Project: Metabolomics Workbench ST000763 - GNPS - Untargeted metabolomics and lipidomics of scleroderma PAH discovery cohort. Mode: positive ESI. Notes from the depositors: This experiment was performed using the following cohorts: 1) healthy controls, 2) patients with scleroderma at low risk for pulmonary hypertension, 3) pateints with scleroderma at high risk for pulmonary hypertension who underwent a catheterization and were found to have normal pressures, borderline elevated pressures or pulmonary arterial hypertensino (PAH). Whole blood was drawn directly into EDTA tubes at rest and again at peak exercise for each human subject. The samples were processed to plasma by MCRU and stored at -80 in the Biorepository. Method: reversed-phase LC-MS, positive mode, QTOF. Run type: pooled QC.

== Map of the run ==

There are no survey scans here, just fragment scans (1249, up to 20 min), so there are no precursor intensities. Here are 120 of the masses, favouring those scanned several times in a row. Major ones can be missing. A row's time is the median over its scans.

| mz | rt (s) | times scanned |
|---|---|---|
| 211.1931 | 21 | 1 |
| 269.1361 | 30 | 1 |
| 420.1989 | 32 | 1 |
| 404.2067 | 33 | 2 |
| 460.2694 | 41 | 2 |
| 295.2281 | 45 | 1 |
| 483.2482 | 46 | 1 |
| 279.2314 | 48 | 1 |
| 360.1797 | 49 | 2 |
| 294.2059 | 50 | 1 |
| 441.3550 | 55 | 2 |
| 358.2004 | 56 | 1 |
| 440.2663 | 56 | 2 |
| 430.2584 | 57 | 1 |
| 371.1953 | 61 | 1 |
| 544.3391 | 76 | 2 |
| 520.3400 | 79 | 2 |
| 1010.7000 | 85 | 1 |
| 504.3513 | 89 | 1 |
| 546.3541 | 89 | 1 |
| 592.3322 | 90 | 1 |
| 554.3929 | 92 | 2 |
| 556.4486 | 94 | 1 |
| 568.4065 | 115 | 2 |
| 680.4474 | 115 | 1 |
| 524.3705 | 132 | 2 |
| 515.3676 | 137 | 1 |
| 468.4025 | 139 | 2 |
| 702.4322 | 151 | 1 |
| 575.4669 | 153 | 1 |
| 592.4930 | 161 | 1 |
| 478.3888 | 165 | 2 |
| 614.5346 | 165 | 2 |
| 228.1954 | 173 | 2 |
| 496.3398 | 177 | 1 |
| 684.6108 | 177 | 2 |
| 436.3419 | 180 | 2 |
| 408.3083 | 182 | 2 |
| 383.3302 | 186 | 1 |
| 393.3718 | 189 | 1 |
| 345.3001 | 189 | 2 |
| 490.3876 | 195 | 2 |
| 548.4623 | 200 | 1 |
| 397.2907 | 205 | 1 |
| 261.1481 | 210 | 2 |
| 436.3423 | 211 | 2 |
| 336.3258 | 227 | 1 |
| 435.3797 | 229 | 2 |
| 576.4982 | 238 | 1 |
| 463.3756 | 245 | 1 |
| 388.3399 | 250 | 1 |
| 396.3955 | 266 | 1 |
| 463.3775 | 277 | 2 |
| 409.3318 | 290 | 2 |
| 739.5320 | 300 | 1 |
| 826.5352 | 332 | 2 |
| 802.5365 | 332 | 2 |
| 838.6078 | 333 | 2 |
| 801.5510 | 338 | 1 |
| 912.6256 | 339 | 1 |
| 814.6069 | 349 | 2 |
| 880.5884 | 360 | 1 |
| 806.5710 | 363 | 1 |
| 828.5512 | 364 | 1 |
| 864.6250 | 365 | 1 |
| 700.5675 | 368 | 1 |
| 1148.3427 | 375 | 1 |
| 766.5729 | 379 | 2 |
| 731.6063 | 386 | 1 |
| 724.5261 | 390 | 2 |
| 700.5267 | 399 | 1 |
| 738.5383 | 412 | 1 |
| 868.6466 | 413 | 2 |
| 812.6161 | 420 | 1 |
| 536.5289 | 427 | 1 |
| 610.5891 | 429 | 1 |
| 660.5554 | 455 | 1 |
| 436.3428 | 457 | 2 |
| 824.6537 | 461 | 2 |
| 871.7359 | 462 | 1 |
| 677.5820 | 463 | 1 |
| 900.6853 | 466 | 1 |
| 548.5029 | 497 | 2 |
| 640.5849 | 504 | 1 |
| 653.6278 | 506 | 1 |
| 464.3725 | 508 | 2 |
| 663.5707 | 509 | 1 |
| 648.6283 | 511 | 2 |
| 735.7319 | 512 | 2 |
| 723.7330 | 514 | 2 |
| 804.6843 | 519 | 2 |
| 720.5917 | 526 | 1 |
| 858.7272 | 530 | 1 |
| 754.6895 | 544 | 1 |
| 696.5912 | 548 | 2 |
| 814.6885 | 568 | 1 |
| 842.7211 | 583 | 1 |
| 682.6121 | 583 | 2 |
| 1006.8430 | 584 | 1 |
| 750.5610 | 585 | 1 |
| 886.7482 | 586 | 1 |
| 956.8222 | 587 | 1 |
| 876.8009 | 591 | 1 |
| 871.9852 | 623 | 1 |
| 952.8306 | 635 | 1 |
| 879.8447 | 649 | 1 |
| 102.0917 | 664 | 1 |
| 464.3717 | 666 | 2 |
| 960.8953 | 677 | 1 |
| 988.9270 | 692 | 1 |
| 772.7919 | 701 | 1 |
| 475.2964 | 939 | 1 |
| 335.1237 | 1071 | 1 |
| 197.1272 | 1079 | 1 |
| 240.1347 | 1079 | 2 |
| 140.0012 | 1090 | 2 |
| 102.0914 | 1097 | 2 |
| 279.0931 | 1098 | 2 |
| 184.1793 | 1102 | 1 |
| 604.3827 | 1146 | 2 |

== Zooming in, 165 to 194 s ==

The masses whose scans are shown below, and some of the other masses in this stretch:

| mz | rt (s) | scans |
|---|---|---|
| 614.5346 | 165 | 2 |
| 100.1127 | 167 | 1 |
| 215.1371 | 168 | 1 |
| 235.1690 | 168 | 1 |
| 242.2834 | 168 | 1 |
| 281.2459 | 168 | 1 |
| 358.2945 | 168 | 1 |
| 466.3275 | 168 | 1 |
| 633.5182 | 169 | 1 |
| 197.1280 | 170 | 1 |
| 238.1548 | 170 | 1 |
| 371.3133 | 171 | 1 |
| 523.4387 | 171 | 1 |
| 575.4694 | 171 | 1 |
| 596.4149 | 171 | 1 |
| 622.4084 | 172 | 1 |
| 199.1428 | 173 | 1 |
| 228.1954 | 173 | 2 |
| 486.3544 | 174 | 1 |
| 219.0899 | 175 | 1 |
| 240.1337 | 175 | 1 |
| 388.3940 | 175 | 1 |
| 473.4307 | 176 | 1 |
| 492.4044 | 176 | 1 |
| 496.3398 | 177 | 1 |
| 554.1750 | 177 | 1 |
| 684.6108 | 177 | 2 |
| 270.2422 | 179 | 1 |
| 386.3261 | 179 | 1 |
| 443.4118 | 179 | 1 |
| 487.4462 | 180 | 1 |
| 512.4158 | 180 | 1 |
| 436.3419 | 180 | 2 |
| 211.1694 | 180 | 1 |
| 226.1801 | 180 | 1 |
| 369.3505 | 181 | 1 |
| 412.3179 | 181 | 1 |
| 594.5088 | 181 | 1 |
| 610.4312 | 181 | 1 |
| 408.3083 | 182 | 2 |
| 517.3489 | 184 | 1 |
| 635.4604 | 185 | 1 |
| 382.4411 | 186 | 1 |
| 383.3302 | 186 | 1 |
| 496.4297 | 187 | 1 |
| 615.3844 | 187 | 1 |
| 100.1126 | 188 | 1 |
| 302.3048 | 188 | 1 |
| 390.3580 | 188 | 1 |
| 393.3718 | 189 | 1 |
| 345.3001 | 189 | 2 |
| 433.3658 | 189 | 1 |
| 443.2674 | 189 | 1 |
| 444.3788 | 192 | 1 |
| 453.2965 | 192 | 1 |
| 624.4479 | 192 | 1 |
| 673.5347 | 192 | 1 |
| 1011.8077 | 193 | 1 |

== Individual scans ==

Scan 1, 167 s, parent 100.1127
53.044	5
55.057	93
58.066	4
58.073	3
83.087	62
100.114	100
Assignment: The ion is C6H14N+.

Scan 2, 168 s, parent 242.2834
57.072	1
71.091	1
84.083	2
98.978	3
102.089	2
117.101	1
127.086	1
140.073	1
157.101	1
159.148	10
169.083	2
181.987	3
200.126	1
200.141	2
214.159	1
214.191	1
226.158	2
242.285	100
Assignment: Tentative composition C16H36N+.

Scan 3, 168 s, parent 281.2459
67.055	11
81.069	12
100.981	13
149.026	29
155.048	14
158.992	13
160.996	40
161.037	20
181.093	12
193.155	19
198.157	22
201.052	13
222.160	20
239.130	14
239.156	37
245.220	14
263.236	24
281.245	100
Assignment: Neutral losses: H2O to 263.236. Fragments with one fitting formula: 81.069 C6H9+, 67.055 C5H7+.

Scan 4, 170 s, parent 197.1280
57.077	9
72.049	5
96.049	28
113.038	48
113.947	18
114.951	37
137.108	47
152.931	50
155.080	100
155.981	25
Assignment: Neutral losses: C2H4O2 to 137.108. Fragments with one fitting formula: 137.108 C8H13N2+.

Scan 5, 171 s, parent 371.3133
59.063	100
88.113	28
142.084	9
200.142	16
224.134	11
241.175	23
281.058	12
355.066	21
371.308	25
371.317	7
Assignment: The ion is C22H43O4+. This scan alone may not settle the call.

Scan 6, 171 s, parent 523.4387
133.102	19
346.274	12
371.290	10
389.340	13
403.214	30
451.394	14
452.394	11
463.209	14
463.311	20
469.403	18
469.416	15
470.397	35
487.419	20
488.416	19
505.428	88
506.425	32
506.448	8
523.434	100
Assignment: Tentative composition C32H59O5+. This scan alone may not settle the call.
Peaks:
  523.434: precursor
  505.428: C32H57O4+ (H2O lost)
  469.403: C32H53O2+ (3 H2O lost)
  451.394: C32H51O+
  389.340: C26H45O2+
  133.102: C10H13+

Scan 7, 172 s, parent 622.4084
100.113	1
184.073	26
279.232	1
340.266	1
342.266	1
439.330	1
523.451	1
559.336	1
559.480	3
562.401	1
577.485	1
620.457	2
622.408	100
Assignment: Probably PC 23:1;O, C31H60NO9P, as [M+H]+.
Peaks:
  622.408: precursor
  342.266: C19H36NO4+
  184.073: C5H15NO4P+

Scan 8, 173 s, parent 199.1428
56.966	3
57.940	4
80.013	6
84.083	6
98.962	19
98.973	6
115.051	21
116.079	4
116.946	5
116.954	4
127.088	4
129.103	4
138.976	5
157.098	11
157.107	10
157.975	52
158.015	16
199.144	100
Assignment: Fragments with one fitting formula: 129.103 C6H13N2O+.

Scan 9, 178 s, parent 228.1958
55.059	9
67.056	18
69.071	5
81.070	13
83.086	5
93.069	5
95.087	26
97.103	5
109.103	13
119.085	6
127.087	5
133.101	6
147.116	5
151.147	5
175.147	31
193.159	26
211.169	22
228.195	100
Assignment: The ion is C13H26NO2+.
Peaks:
  228.195: precursor
  211.169: C13H23O2+ (NH3 lost)
  193.159: C13H21O+ (H2O + NH3 lost)
  175.147: C13H19+ (2 H2O + NH3 lost)
  147.116: C11H15+
  133.101: C10H13+
  119.085: C9H11+
  95.087: C7H11+
  83.086: C6H11+
  81.070: C6H9+
  69.071: C5H9+

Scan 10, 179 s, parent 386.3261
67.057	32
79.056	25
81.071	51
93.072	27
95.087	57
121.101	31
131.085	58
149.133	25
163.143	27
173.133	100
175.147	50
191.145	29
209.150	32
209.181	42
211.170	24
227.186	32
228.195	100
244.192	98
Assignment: Tentative formulas, best first: C22H44NO4+ 0.74. If C22H44NO4+: fragments: 244.192 C13H26NO3+, 228.195 C13H26NO2+, 211.170 C13H23O2+, 191.145 C13H19O+, 173.133 C13H17+, 149.133 C11H17+, 131.085 C10H11+, 121.101 C9H13+, 95.087 C7H11+, 81.071 C6H9+.

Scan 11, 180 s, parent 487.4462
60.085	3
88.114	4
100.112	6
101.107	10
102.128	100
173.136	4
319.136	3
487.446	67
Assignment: Tentative composition C28H59N2O4+. This ion alone may not settle the call.
Peaks:
  487.446: precursor
  102.128: C6H16N+
  101.107: C5H13N2+
  100.112: C6H14N+

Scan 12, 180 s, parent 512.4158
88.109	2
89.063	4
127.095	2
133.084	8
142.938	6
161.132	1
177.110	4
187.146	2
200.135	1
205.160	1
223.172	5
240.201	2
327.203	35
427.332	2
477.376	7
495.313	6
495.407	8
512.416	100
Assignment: Tentatively Dodecylheptaglycol, CCCCCCCCCCCCOCCOCCOCCOCCOCCOCCOCCO or a related isomer (C26H54O8, [M+NH4]+).

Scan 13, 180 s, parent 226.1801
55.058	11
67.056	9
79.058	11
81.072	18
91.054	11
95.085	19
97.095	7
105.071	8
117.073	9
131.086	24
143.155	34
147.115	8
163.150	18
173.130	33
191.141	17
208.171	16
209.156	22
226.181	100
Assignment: The ion is C13H24NO2+. This scan alone may not settle the call.

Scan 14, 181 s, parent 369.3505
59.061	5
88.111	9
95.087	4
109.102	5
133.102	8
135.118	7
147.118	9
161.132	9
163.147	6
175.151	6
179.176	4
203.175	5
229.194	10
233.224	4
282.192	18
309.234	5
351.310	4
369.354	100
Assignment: Tentative composition C27H45+.

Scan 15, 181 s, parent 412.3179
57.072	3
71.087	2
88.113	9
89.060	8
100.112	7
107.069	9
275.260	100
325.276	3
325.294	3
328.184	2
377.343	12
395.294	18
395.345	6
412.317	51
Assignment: Neutral losses: NH3 to 395.294. Tentative formulas, best first: C22H42N3O4+ 0.61. If right, neutral C22H41N3O4, [M+H]+. If C22H42N3O4+: assigned product ions: 275.260 C16H35O3+, 100.112 C6H14N+.

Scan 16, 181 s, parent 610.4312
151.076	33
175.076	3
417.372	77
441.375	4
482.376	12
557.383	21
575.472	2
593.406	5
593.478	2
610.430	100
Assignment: Ion C34H60NO8+, likely [M+NH4]+ of C34H56O8; structure open. Likely class: Prenol lipids.
Chance of each structure for C34H56O8 [M+NH4]+:
  Cc1c(OC2OC(C(=O)O)C(O)C(O)C2O)cc2c(c1C)OC(C)(CCCC(C)CCCC(C)CCCC(C)C)CC2 (in silico) (0.19)
  something else (0.81)
Peaks:
  610.430: precursor
  593.406: C34H57O8+ (NH3 lost)
  557.383: C34H53O6+ (2 H2O + NH3 lost)
  482.376: C32H50O3+•
  441.375: C30H49O2+
  417.372: C28H49O2+
  175.076: C11H11O2+
  151.076: C9H11O2+

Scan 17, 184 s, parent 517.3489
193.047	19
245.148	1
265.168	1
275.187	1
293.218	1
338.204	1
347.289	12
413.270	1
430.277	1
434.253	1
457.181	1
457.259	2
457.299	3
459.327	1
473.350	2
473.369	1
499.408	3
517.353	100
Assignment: Tentative composition C29H50NaO6+. This scan alone may not settle the call.

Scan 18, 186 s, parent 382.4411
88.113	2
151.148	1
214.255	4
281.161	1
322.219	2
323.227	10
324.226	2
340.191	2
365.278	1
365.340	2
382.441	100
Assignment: Tentative composition C26H56N+.

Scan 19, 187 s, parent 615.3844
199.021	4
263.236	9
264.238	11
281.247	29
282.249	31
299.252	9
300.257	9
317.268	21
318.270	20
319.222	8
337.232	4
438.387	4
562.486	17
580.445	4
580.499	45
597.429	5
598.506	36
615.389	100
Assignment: The ion is C34H56NaO8+. This ion alone may not settle the call.

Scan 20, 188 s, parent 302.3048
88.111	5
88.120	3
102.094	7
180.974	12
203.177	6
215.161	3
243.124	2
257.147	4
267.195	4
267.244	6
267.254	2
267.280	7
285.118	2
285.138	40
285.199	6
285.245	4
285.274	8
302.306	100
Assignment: Tentative composition C18H40NO2+.

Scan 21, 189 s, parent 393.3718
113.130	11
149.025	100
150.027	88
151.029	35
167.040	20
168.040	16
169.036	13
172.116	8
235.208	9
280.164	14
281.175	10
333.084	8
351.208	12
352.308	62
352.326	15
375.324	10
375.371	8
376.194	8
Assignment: Fragments with one fitting formula: 168.040 C6H6N3O3+.

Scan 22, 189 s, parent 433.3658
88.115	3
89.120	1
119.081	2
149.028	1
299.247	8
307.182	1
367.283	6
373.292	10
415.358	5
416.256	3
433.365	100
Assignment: Tentative composition C26H50NaO3+. This ion alone may not settle the call.

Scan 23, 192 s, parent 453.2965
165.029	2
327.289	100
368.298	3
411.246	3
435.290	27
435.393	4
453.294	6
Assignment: Ion C22H46O7P+, likely [M+H]+ of C22H45O7P; structure open.
Chance of each structure for C22H45O7P [M+H]+:
  CCCCCCCCCCCCCCCCC(=O)OCC(O)COP(=O)(OC)OC (in silico) (0.15)
  something else (0.85)
Peaks:
  453.294: precursor
  435.290: C22H44O6P+ (H2O lost)
  327.289: C20H39O3+

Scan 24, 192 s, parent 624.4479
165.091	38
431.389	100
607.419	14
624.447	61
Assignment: Ion C35H62NO8+, likely [M+NH4]+ of C35H58O8; structure open. Likely class: Prenol lipids.
Chance of each structure for C35H58O8 [M+NH4]+:
  Cc1c(C)c2c(c(C)c1OC1OC(C(=O)O)C(O)C(O)C1O)CCC(C)(CCCC(C)CCCC(C)CCCC(C)C)O2 (in silico) (0.23)
  something else (0.77)
Peaks:
  624.447: precursor
  607.419: C35H59O8+ (NH3 lost)
  431.389: C29H51O2+
  165.091: C10H13O2+

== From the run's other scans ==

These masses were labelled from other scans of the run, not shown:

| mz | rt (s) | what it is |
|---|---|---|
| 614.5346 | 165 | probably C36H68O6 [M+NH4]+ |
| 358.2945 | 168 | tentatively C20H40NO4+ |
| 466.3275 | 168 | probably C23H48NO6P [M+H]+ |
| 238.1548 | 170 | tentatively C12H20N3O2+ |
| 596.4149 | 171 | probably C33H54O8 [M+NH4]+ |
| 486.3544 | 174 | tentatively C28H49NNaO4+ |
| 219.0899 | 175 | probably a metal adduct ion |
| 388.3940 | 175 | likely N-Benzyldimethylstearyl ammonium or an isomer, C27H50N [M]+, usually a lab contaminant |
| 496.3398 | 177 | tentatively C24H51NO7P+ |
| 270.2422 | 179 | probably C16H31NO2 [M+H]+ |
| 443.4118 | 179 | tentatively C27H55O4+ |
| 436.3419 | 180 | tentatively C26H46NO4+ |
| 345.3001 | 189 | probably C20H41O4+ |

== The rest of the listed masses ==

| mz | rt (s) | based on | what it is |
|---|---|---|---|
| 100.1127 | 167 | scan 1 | probably C6H14N+ |
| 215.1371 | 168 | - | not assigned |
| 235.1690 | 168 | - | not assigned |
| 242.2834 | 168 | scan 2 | tentatively C16H36N+ |
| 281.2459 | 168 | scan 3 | not assigned |
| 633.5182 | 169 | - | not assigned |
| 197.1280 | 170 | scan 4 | not assigned |
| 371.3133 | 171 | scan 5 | probably C22H43O4+ |
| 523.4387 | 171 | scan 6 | tentatively C32H59O5+ |
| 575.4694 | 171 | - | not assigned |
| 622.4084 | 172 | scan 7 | likely PC 23:1;O, C31H60NO9P [M+H]+ |
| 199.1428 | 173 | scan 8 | not assigned |
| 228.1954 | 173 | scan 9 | C13H26NO2+ |
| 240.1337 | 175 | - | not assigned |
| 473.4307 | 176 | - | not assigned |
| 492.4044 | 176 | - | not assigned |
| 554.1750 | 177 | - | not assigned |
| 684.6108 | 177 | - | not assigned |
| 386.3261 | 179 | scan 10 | not assigned |
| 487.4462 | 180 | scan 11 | tentatively C28H59N2O4+ |
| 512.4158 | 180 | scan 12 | tentatively Dodecylheptaglycol or an isomer, C26H54O8 [M+NH4]+, usually a lab contaminant |
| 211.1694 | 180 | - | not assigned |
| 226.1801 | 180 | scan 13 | probably C13H24NO2+ |
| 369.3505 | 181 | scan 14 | tentatively C27H45+ |
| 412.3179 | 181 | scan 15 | not assigned |
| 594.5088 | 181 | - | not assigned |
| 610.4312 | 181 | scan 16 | probably C34H56O8 [M+NH4]+ |
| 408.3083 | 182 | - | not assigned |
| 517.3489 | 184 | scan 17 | tentatively C29H50NaO6+ |
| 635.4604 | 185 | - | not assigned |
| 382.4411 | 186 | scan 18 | tentatively C26H56N+ |
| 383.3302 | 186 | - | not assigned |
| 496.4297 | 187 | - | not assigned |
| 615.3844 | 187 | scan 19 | probably C34H56NaO8+ |
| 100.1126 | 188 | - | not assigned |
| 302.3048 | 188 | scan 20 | tentatively C18H40NO2+ |
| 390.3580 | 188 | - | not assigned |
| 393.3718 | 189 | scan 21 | not assigned |
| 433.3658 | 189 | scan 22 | tentatively C26H50NaO3+ |
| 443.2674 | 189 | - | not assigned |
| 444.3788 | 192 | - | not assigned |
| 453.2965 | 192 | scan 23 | probably C22H45O7P [M+H]+ |
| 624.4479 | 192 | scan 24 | probably C35H58O8 [M+NH4]+ |
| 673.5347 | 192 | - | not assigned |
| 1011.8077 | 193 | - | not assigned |